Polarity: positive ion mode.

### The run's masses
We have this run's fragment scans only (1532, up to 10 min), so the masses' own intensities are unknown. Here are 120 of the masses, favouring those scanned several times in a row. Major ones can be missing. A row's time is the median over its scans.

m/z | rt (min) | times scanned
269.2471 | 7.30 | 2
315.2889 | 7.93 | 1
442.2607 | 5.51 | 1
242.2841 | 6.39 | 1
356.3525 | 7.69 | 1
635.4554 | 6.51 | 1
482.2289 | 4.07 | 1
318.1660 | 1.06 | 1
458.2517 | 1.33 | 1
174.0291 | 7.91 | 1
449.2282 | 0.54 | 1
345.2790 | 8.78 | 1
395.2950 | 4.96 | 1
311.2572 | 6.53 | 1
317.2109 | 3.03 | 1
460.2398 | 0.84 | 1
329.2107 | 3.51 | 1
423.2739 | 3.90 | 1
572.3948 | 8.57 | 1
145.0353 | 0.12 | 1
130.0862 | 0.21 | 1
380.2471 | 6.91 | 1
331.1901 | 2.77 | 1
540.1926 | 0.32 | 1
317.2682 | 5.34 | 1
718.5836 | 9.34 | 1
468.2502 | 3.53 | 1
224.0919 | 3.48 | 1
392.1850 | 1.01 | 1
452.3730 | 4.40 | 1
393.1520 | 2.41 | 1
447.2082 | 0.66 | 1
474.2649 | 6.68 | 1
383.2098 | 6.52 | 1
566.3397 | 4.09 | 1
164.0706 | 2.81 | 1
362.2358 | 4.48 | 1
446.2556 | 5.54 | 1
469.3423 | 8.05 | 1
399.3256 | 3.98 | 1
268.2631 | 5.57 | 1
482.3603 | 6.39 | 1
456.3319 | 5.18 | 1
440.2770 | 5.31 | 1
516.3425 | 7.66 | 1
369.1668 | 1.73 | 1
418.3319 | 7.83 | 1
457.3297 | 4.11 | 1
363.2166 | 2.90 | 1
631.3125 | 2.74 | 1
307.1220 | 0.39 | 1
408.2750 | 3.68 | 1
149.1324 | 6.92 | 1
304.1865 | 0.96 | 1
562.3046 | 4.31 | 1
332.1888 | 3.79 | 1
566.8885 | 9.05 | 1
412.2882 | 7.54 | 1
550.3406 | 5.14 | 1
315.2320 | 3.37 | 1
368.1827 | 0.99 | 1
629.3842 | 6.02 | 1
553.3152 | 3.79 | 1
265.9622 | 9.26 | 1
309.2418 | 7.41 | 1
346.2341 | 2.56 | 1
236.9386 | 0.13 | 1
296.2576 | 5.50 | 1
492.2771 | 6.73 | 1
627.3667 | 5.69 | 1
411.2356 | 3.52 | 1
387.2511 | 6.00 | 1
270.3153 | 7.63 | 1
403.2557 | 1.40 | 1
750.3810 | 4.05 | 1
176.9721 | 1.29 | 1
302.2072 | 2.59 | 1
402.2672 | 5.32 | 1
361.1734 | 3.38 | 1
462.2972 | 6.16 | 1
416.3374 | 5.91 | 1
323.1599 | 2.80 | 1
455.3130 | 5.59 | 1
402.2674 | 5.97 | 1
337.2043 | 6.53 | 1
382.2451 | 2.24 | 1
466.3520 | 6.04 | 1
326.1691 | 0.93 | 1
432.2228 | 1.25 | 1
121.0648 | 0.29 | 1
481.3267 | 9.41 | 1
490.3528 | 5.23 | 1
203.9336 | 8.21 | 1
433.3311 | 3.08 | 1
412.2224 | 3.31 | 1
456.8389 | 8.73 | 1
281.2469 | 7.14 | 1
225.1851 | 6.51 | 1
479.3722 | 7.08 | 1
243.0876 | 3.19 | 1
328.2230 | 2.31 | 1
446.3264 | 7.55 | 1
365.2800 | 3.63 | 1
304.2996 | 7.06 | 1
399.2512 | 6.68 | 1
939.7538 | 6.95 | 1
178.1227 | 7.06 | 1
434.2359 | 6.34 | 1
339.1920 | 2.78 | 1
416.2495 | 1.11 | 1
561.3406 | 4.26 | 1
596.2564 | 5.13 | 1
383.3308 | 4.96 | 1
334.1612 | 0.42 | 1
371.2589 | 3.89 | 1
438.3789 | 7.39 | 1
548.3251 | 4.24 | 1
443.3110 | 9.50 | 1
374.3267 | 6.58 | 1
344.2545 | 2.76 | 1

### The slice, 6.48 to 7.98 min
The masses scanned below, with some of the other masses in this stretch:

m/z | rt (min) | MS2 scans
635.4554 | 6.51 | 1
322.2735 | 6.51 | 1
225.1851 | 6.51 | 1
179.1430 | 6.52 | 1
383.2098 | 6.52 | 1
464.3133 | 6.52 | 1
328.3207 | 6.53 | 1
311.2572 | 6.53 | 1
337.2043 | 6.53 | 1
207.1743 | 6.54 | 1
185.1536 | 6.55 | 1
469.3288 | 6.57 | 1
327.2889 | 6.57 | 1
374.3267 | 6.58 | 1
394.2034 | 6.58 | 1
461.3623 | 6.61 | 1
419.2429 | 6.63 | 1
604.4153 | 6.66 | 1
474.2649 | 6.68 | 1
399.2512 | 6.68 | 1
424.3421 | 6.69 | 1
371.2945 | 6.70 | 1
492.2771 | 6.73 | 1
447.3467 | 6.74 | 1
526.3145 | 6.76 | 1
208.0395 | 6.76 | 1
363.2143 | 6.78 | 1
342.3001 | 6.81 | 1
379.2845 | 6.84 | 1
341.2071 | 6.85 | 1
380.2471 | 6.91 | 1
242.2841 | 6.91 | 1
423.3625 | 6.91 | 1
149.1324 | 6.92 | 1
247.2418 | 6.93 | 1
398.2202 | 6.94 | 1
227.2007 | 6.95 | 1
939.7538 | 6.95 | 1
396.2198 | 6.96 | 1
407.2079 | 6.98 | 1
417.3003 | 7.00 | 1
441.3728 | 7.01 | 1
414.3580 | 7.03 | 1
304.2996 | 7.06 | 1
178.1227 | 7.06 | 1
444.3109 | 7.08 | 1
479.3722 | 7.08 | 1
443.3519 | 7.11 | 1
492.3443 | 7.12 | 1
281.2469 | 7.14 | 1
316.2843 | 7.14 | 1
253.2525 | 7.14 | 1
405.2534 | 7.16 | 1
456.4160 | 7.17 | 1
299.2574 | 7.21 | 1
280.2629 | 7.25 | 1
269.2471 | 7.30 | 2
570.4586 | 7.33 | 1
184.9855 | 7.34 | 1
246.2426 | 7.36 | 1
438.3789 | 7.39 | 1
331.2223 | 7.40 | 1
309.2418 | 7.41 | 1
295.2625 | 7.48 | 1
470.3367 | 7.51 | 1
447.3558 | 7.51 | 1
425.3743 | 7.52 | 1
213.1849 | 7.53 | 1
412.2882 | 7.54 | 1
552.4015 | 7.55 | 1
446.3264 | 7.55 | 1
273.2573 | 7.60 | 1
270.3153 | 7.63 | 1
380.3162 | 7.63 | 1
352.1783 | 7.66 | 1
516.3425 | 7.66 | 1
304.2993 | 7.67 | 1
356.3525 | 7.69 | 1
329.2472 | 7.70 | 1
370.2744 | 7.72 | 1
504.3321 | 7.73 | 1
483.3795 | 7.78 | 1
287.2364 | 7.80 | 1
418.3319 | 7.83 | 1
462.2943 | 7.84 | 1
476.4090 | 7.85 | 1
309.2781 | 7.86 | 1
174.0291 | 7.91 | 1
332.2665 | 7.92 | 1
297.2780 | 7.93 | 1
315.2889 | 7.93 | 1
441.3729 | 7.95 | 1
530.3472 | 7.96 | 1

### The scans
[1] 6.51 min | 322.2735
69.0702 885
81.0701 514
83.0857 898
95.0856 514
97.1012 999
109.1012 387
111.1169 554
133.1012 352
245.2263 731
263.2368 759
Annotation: Ion formula C20H36NO2+; adduct and structure open. Confidence 0.97.
Peak formulas, by exact mass: 69.0702 C5H9+; 81.0701 C6H9+; 83.0857 C6H11+; 95.0856 C7H11+; 97.1012 C7H13+; 109.1012 C8H13+; 111.1169 C8H15+; 133.1012 C10H13+; 245.2263 C18H29+ (loss of C2H7NO2); 263.2368 C18H31O+ (loss of C2H5NO)

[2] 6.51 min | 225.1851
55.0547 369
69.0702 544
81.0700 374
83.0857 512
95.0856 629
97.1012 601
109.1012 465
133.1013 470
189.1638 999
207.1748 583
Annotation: Ion formula C14H25O2+; adduct and structure open. Confidence 1.00.
Peak formulas, by exact mass: 55.0547 C4H7+; 69.0702 C5H9+; 81.0700 C6H9+; 83.0857 C6H11+; 95.0856 C7H11+; 97.1012 C7H13+; 109.1012 C8H13+; 189.1638 C14H21+ (loss of 2 H2O); 207.1748 C14H23O+ (loss of H2O)

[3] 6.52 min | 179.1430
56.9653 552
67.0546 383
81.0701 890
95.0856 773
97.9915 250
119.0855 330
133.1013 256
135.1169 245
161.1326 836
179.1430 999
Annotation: Ion formula C12H19O+; adduct and structure open. Confidence 1.00.
Peak formulas, by exact mass: 67.0546 C5H7+; 81.0701 C6H9+ (loss of C6H10O); 95.0856 C7H11+ (loss of C5H8O); 119.0855 C9H11+ (loss of C3H8O); 133.1013 C10H13+ (loss of C2H6O); 135.1169 C10H15+ (loss of C2H4O); 161.1326 C12H17+ (loss of H2O); 179.1430 C12H19O+ precursor

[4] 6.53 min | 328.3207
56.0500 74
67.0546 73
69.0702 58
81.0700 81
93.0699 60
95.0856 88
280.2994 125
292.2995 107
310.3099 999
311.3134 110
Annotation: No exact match. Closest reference: SPB 17:1;O2 ([M+H]+ 286.2741), shifted by +42.0470 (+C3H6). Formula C20H41NO2, [M+H]+. Likely change: C3H6 more (longer chain). The link is tentative.
Peak formulas, by exact mass: 56.0500 C3H6N+; 67.0546 C5H7+; 69.0702 C5H9+; 81.0700 C6H9+; 93.0699 C7H9+; 95.0856 C7H11+; 280.2994 C19H38N+ (loss of CH4O2); 292.2995 C20H38N+ (loss of 2 H2O); 310.3099 C20H40NO+ (loss of H2O)

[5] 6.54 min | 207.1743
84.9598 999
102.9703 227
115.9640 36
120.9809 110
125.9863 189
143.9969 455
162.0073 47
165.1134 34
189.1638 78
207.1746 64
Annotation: Ion formula C14H23O+; adduct and structure open. This ion alone may not settle the call. Some main peaks are unassigned, so the spectrum may be mixed.

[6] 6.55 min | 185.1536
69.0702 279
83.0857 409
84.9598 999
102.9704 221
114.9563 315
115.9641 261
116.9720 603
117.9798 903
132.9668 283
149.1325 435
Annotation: Likely formula C11H20O2 ([M+H]+, ion C11H21O2+). Some main peaks are unassigned, so the spectrum may be mixed.

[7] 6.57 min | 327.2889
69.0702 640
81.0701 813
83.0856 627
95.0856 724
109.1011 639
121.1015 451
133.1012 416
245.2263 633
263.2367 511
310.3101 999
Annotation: Likely formula C20H38O3 ([M+H]+, ion C20H39O3+). Confidence 0.87. Class: Fatty Acyls.
Peak formulas, by exact mass: 69.0702 C5H9+; 81.0701 C6H9+; 83.0856 C6H11+; 95.0856 C7H11+; 109.1011 C8H13+; 121.1015 C9H13+; 133.1012 C10H13+; 245.2263 C18H29+; 263.2367 C18H31O+
Chance of each structure for C20H38O3 [M+H]+: ethyl 8-(3-octyloxiran-2-yl)octanoate, CCCCCCCCC1OC1CCCCCCCC(=O)OCC (14%); not listed (86%)

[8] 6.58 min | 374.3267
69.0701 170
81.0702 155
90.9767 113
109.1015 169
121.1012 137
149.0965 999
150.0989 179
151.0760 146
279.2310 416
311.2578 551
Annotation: Best ion formula, uncertain: C21H44NO4+. Confidence 0.76.
Peak formulas, by exact mass: 69.0701 C5H9+; 81.0702 C6H9+; 109.1015 C8H13+; 121.1012 C9H13+; 149.0965 C10H13O+; 151.0760 C9H11O2+; 279.2310 C18H31O2+; 311.2578 C19H35O3+

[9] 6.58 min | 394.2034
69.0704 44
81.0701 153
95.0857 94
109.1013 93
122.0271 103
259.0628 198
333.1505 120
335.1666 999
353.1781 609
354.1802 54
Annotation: Best ion formula, uncertain: C24H28NO4+. A better scan would help confirm this.

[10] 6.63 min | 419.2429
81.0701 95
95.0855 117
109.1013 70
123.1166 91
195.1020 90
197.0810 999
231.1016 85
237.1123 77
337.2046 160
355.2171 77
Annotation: Ion formula C24H35O6+; adduct and structure open. Confidence 0.99. Class: Prenol lipids.
Peak formulas, by exact mass: 81.0701 C6H9+; 95.0855 C7H11+; 109.1013 C8H13+; 123.1166 C9H15+; 195.1020 C11H15O3+; 197.0810 C10H13O4+; 231.1016 C14H15O3+; 237.1123 C13H17O4+

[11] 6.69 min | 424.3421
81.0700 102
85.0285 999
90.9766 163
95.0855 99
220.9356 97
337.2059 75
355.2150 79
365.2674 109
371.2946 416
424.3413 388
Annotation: Level 3: CAR 18:2 | C25H45NO4 | [M+H]+. The chain is known only by its carbons and double bonds.
Peak formulas, by exact mass: 81.0700 C6H9+; 85.0285 C4H5O2+; 95.0855 C7H11+; 365.2674 C22H37O4+ (loss of C3H9N); 371.2946 C25H39O2+ (loss of 2 H2O + NH3); 424.3413 C25H46NO4+ precursor

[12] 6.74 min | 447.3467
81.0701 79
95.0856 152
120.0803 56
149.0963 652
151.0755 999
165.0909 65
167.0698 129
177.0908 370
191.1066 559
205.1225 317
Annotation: Ion formula C28H47O4+; adduct and structure open. Confidence 0.99. Class: Prenol lipids.
Peak formulas, by exact mass: 81.0701 C6H9+; 95.0856 C7H11+; 149.0963 C10H13O+; 151.0755 C9H11O2+; 165.0909 C10H13O2+; 167.0698 C9H11O3+; 177.0908 C11H13O2+; 191.1066 C12H15O2+; 205.1225 C13H17O2+

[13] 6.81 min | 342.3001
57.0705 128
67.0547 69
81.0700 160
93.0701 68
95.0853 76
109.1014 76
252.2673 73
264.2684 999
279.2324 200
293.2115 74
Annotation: [M+H]+ of Cer 20:1;O2, C20H39NO3. Confidence 0.90.
Peak formulas, by exact mass: 57.0705 C4H9+; 67.0547 C5H7+; 81.0700 C6H9+; 93.0701 C7H9+; 95.0853 C7H11+; 109.1014 C8H13+; 252.2673 C17H34N+ (loss of C3H6O3); 264.2684 C18H34N+ (loss of C2H6O3); 279.2324 C18H31O2+

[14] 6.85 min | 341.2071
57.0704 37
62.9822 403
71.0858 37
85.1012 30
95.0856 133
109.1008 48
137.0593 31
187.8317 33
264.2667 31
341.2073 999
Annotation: Best ion formula, uncertain: C20H30NaO3+. A better scan would help confirm this.

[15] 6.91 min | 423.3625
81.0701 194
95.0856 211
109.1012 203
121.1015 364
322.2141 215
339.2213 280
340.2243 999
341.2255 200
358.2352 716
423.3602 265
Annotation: Best ion formula, uncertain: C30H47O+. Some main peaks are unassigned, so the spectrum may be mixed.

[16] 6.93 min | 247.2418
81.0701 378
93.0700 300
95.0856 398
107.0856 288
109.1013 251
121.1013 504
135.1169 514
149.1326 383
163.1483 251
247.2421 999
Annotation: Ion formula C18H31+; adduct and structure open. Confidence 1.00.
Peak formulas, by exact mass: 81.0701 C6H9+; 93.0700 C7H9+; 95.0856 C7H11+; 107.0856 C8H11+; 109.1013 C8H13+; 121.1013 C9H13+; 135.1169 C10H15+; 149.1326 C11H17+ (loss of C7H14); 163.1483 C12H19+ (loss of C6H12); 247.2421 C18H31+ precursor

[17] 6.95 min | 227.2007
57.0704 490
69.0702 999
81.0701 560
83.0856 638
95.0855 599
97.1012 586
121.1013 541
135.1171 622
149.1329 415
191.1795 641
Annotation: Likely formula C14H26O2 ([M+H]+, ion C14H27O2+). Confidence 0.90. Class: Fatty Acyls.
Peak formulas, by exact mass: 57.0704 C4H9+; 69.0702 C5H9+; 81.0701 C6H9+; 83.0856 C6H11+; 95.0855 C7H11+; 97.1012 C7H13+; 121.1013 C9H13+; 149.1329 C11H17+; 191.1795 C14H23+ (loss of 2 H2O)

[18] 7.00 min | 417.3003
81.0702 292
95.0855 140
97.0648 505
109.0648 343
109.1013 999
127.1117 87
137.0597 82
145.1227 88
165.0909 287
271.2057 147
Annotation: Ion formula C26H41O4+; adduct and structure open. Confidence 0.92. Class: Steroids and steroid derivatives.
Peak formulas, by exact mass: 81.0702 C6H9+; 95.0855 C7H11+; 97.0648 C6H9O+; 109.0648 C7H9O+; 109.1013 C8H13+; 127.1117 C8H15O+; 137.0597 C8H9O2+; 145.1227 C8H17O2+; 165.0909 C10H13O2+; 271.2057 C19H27O+

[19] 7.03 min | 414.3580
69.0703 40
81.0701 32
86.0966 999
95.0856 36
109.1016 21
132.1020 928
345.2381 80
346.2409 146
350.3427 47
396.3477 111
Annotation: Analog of 3-hydroxyhexadecanoyl leucine (CCCCCCCCCCCCCC(O)CC(=O)NC(CC(C)C)C(=O)O); mass difference +28.0313, +C2H4. Likely C24H47NO4, observed as [M+H]+. Most simply C2H4 more (chain two carbons longer, or two methyls), position undetermined. The link is tentative.
Peak formulas, by exact mass: 69.0703 C5H9+; 81.0701 C6H9+; 86.0966 C5H12N+; 95.0856 C7H11+; 109.1016 C8H13+; 132.1020 C6H14NO2+; 350.3427 C23H44NO+ (loss of CH2O2 + H2O); 396.3477 C24H46NO3+ (loss of H2O)

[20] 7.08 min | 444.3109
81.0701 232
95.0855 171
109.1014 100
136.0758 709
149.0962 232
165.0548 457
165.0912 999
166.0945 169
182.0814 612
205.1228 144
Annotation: Lipid FA 18:2 amide of tyrosine (C27H41NO4, [M+H]+), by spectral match. The chain is known only by its carbons and double bonds. Belongs to N-acyl amide.
Peak formulas, by exact mass: 81.0701 C6H9+; 95.0855 C7H11+; 109.1014 C8H13+; 136.0758 C8H10NO+; 149.0962 C10H13O+; 165.0548 C9H9O3+; 165.0912 C10H13O2+; 182.0814 C9H12NO3+; 205.1228 C13H17O2+

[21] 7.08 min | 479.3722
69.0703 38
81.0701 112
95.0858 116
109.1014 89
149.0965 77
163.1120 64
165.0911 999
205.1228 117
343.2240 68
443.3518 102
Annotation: Likely formula C29H50O5 ([M+H]+, ion C29H51O5+). Confidence 0.97. Class: Prenol lipids.
Peak formulas, by exact mass: 81.0701 C6H9+; 95.0858 C7H11+; 109.1014 C8H13+; 149.0965 C10H13O+; 163.1120 C11H15O+; 165.0911 C10H13O2+; 205.1228 C13H17O2+; 443.3518 C29H47O3+ (loss of 2 H2O)

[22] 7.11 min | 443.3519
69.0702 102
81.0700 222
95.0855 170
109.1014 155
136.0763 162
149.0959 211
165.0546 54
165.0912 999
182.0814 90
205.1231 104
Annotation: Elutes with scan 21, and the two masses fit one molecule, C29H50O5, as [M+H]+ there and [M+H-2H2O]+ here. So this ion is probably C29H47O3+.
Peak formulas, by exact mass: 69.0702 C5H9+; 81.0700 C6H9+; 95.0855 C7H11+; 109.1014 C8H13+; 149.0959 C10H13O+; 165.0546 C9H9O3+; 165.0912 C10H13O2+; 205.1231 C13H17O2+
Chance of each structure: 13'-carboxy-alpha-tocopherol, Cc1c(C)c2c(c(C)c1O)CCC(C)(CCCC(C)CCCC(C)CCCC(C)C(=O)O)O2 as [M+H-H2O]+ (17%); CC(C)=CCCC(C)=CCCC(C)=CCCC(C)(O)CCc1c(C)c(O)c(C)c(C)c1O as [M+H]+ (6%); CC(C=O)=CCCC(C)CCCC(C)CCCC1(C)CCc2c(C)c(O)c(C)c(C)c2O1 as [M+H]+ (in silico) (4%); not listed (73%)

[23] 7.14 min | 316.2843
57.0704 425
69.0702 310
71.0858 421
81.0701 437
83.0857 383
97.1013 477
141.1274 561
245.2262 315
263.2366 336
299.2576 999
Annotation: Likely formula C18H34O3 ([M+NH4]+, ion C18H38NO3+). Confidence 0.98. Class: Fatty Acyls.
Peak formulas, by exact mass: 57.0704 C4H9+; 69.0702 C5H9+; 71.0858 C5H11+; 81.0701 C6H9+; 83.0857 C6H11+; 97.1013 C7H13+; 141.1274 C9H17O+; 245.2262 C18H29+; 263.2366 C18H31O+ (loss of 2 H2O + NH3); 299.2576 C18H35O3+ (loss of NH3)

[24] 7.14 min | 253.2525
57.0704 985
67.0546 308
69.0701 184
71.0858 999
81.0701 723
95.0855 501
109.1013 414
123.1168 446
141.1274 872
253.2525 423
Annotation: Ion formula C17H33O+; adduct and structure open. Confidence 1.00. Class: Fatty Acyls.
Peak formulas, by exact mass: 57.0704 C4H9+; 67.0546 C5H7+; 69.0701 C5H9+; 71.0858 C5H11+; 81.0701 C6H9+; 95.0855 C7H11+; 109.1013 C8H13+; 123.1168 C9H15+; 141.1274 C9H17O+; 253.2525 C17H33O+ precursor

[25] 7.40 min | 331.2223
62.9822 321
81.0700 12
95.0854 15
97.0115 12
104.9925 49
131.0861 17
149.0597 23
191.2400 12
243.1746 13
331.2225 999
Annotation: Best ion formula, uncertain: C19H32NaO3+. This ion alone may not settle the call.

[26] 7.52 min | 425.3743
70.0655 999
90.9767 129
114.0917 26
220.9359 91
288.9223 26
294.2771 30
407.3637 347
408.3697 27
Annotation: Best ion formula, uncertain: C25H49N2O3+. Confidence 0.60.
Peak formulas, by exact mass: 70.0655 C4H8N+; 407.3637 C25H47N2O2+ (loss of H2O)

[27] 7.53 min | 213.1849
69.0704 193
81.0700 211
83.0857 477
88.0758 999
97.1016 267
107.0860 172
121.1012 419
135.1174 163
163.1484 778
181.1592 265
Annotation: Ion formula C13H25O2+; adduct and structure open. Confidence 0.91.
Peak formulas, by exact mass: 69.0704 C5H9+; 81.0700 C6H9+; 83.0857 C6H11+; 97.1016 C7H13+; 107.0860 C8H11+; 135.1174 C10H15+; 163.1484 C12H19+; 181.1592 C12H21O+ (loss of CH4O)

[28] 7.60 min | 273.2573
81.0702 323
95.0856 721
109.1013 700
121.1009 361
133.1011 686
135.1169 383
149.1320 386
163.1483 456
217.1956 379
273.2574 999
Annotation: Ion formula C20H33+; adduct and structure open. Confidence 1.00.
Peak formulas, by exact mass: 81.0702 C6H9+; 95.0856 C7H11+; 109.1013 C8H13+; 121.1009 C9H13+; 133.1011 C10H13+; 135.1169 C10H15+; 149.1320 C11H17+; 163.1483 C12H19+; 217.1956 C16H25+ (loss of C4H8); 273.2574 C20H33+ precursor

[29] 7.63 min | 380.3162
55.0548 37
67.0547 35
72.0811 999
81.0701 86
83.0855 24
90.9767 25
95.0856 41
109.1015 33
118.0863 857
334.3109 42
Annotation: Likely formula C23H41NO3 ([M+H]+, ion C23H42NO3+). Confidence 0.96. Class: Carboxylic acids and derivatives.
Peak formulas, by exact mass: 72.0811 C4H10N+; 81.0701 C6H9+; 95.0856 C7H11+; 118.0863 C5H12NO2+; 334.3109 C22H40NO+ (loss of CH2O2)

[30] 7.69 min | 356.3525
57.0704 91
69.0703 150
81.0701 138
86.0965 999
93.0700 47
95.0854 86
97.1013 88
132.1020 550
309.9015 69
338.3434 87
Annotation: Likely formula C22H45NO2 ([M+H]+, ion C22H46NO2+). Confidence 0.88. Class: Carboxylic acids and derivatives.
Peak formulas, by exact mass: 57.0704 C4H9+; 69.0703 C5H9+; 81.0701 C6H9+; 86.0965 C5H12N+; 93.0700 C7H9+; 95.0854 C7H11+; 97.1013 C7H13+; 132.1020 C6H14NO2+; 338.3434 C22H44NO+ (loss of H2O)

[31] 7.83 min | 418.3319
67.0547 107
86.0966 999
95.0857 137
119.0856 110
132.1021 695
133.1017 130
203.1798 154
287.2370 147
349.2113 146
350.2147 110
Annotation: Likely formula C26H43NO3 ([M+H]+, ion C26H44NO3+). Confidence 0.95. Class: Carboxylic acids and derivatives.
Peak formulas, by exact mass: 67.0547 C5H7+; 86.0966 C5H12N+; 95.0857 C7H11+; 119.0856 C9H11+; 132.1021 C6H14NO2+; 133.1017 C10H13+; 203.1798 C15H23+; 287.2370 C20H31O+

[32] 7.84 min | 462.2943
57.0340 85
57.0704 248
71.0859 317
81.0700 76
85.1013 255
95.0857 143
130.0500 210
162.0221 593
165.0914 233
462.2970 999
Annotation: Elutes with scan 31, and together they fit one molecule, C26H43NO3, as [M+H]+ there and [M+2Na-H]+ here. Going by this scan only: Fragments with one fitting formula: 130.0500 C5H8NO3+, 95.0857 C7H11+, 85.1013 C6H13+, 81.0700 C6H9+, 71.0859 C5H11+, 57.0704 C4H9+, 57.0340 C3H5O+.

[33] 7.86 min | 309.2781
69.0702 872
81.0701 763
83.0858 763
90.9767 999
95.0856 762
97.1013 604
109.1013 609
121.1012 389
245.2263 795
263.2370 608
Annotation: Likely formula C20H36O2 ([M+H]+, ion C20H37O2+). Confidence 0.70. Class: Fatty Acyls.
Peak formulas, by exact mass: 69.0702 C5H9+; 81.0701 C6H9+; 83.0858 C6H11+; 95.0856 C7H11+; 97.1013 C7H13+; 109.1013 C8H13+; 121.1012 C9H13+; 245.2263 C18H29+; 263.2370 C18H31O+ (loss of C2H6O)

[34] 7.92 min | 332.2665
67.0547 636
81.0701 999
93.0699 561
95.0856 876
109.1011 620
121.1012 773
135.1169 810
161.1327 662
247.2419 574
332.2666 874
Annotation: Best ion formula, uncertain: C22H35O2+. What was isolated is the M+1 isotope of that ion. Confidence 0.72.

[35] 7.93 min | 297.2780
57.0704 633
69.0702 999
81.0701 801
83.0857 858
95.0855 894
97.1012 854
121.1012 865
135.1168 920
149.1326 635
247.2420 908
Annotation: Ion formula C19H37O2+; adduct and structure open. Confidence 1.00. Class: Fatty Acyls.
Peak formulas, by exact mass: 57.0704 C4H9+; 69.0702 C5H9+; 81.0701 C6H9+; 83.0857 C6H11+; 95.0855 C7H11+; 97.1012 C7H13+; 121.1012 C9H13+; 135.1168 C10H15+; 149.1326 C11H17+; 247.2420 C18H31+

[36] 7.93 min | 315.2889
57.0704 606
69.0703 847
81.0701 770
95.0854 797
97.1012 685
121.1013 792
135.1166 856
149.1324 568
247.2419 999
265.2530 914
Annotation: Likely formula C19H38O3 ([M+H]+, ion C19H39O3+). Confidence 0.96. Class: Fatty Acyls.
Peak formulas, by exact mass: 57.0704 C4H9+; 69.0703 C5H9+; 81.0701 C6H9+; 95.0854 C7H11+; 97.1012 C7H13+; 121.1013 C9H13+; 135.1166 C10H15+; 149.1324 C11H17+; 247.2419 C18H31+; 265.2530 C18H33O+
Chance of each structure for C19H38O3 [M+H]+: methyl 8-hydroxyoctadecanoate, CCCCCCCCCCC(O)CCCCCCC(=O)OC (6%); methyl (9R)-9-hydroxyoctadecanoate, CCCCCCCCCC(O)CCCCCCCC(=O)OC (4%); methyl 13-hydroxyoctadecanoate, CCCCCC(O)CCCCCCCCCCCC(=O)OC (3%); Octadecanoic acid, 7-hydroxy-, methyl ester, CCCCCCCCCCCC(O)CCCCCC(=O)OC (3%); not listed (84%)

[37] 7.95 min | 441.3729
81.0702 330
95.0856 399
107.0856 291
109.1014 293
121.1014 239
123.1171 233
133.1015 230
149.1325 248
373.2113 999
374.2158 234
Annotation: Ion formula C30H49O2+; adduct and structure open. Confidence 1.00. Class: Prenol lipids.
Peak formulas, by exact mass: 81.0702 C6H9+; 95.0856 C7H11+; 107.0856 C8H11+; 109.1014 C8H13+; 121.1014 C9H13+; 123.1171 C9H15+; 133.1015 C10H13+; 149.1325 C11H17+

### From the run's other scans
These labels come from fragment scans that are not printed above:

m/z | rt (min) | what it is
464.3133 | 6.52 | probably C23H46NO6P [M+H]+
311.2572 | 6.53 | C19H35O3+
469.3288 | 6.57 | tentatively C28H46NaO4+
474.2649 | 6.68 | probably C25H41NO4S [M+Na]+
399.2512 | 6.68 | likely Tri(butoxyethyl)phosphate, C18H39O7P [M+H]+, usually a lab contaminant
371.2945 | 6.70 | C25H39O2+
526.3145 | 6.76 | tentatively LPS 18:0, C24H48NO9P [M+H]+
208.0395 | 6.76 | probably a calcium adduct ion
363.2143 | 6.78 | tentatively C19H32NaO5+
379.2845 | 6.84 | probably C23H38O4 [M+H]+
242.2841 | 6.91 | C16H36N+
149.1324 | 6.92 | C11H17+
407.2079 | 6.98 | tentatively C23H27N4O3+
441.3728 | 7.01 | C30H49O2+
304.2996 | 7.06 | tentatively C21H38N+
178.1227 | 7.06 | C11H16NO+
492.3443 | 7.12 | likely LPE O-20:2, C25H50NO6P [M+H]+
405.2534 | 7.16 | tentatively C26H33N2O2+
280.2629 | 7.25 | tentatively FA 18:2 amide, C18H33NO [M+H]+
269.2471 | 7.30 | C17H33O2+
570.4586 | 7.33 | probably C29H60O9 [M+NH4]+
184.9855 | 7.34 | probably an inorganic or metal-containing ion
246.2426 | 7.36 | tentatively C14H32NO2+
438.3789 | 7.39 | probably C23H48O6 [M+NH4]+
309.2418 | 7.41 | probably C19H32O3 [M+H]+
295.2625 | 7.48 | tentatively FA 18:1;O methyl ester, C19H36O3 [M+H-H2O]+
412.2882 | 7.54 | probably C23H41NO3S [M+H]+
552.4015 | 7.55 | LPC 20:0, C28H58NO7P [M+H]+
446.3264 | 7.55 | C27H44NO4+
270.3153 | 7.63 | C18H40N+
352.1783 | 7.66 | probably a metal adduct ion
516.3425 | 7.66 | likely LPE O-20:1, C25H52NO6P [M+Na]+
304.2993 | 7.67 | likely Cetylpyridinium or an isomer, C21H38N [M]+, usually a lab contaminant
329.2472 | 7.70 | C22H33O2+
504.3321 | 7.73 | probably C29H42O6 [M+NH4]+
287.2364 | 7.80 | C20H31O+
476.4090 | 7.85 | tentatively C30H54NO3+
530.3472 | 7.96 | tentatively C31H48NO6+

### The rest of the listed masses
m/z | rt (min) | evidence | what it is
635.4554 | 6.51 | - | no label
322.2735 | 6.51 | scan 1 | C20H36NO2+
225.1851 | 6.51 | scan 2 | C14H25O2+
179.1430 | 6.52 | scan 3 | C12H19O+
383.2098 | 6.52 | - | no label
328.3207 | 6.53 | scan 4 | probably C20H41NO2 [M+H]+
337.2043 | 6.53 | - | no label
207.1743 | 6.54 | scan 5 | probably C14H23O+ (the spectrum may be mixed)
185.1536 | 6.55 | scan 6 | probably C11H20O2 [M+H]+ (the spectrum may be mixed)
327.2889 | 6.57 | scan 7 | probably C20H38O3 [M+H]+
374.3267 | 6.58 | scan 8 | tentatively C21H44NO4+
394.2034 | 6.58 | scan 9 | tentatively C24H28NO4+
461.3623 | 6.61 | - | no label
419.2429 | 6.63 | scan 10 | C24H35O6+
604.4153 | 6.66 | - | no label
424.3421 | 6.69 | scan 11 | CAR 18:2, C25H45NO4 [M+H]+
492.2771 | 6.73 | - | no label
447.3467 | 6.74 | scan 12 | C28H47O4+
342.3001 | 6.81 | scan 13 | Cer 20:1;O2, C20H39NO3 [M+H]+
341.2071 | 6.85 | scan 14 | tentatively C20H30NaO3+
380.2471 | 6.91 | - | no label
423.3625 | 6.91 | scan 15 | tentatively C30H47O+ (the spectrum may be mixed)
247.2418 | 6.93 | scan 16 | C18H31+
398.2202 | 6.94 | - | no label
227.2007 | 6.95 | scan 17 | probably C14H26O2 [M+H]+
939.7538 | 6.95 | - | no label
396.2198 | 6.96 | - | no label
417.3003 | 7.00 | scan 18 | C26H41O4+
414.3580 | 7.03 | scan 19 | probably C24H47NO4 [M+H]+
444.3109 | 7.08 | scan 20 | putatively FA 18:2 amide of tyrosine, C27H41NO4 [M+H]+
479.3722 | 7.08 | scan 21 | probably C29H50O5 [M+H]+
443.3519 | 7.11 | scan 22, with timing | probably [M+H-2H2O]+ of the molecule that gives 479.3722 (C29H50O5)
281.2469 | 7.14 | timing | probably [M+H-H2O]+ of the molecule that gives 316.2843 (C18H34O3)
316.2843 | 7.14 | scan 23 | probably C18H34O3 [M+NH4]+
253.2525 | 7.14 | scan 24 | C17H33O+
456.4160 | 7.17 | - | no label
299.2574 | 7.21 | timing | probably [M+H]+ of the molecule that gives 316.2843 (C18H34O3)
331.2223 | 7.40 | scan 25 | tentatively C19H32NaO3+
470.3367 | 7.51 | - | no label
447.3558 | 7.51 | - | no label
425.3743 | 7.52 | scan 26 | tentatively C25H49N2O3+
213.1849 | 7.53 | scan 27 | C13H25O2+
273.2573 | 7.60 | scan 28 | C20H33+
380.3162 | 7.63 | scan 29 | probably C23H41NO3 [M+H]+
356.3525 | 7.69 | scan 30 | probably C22H45NO2 [M+H]+
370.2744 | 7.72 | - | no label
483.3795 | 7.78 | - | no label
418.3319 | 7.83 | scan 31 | probably C26H43NO3 [M+H]+
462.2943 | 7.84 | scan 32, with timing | probably [M+2Na-H]+ of the molecule that gives 418.3319 (C26H43NO3)
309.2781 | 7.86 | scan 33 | probably C20H36O2 [M+H]+
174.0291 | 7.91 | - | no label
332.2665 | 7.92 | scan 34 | perhaps an isotope peak of C22H35O2+
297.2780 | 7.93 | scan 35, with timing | probably [M+H-H2O]+ of the molecule that gives 315.2889 (C19H38O3)
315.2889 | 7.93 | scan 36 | probably C19H38O3 [M+H]+
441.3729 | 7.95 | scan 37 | C30H49O2+

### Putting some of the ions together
- At 7.08 min, 2 masses probably come from one molecule, C29H50O5: 479.3722 [M+H]+ and 443.3519 [M+H-2H2O]+.
- At 7.14 min, 3 masses probably come from one molecule, C18H34O3: 316.2843 [M+NH4]+, 299.2574 [M+H]+ and 281.2469 [M+H-H2O]+.
- At 7.83 min, 2 masses probably come from one molecule, C26H43NO3: 418.3319 [M+H]+ and 462.2943 [M+2Na-H]+.
- At 7.93 min, 2 masses probably come from one molecule, C19H38O3: 315.2889 [M+H]+ and 297.2780 [M+H-H2O]+.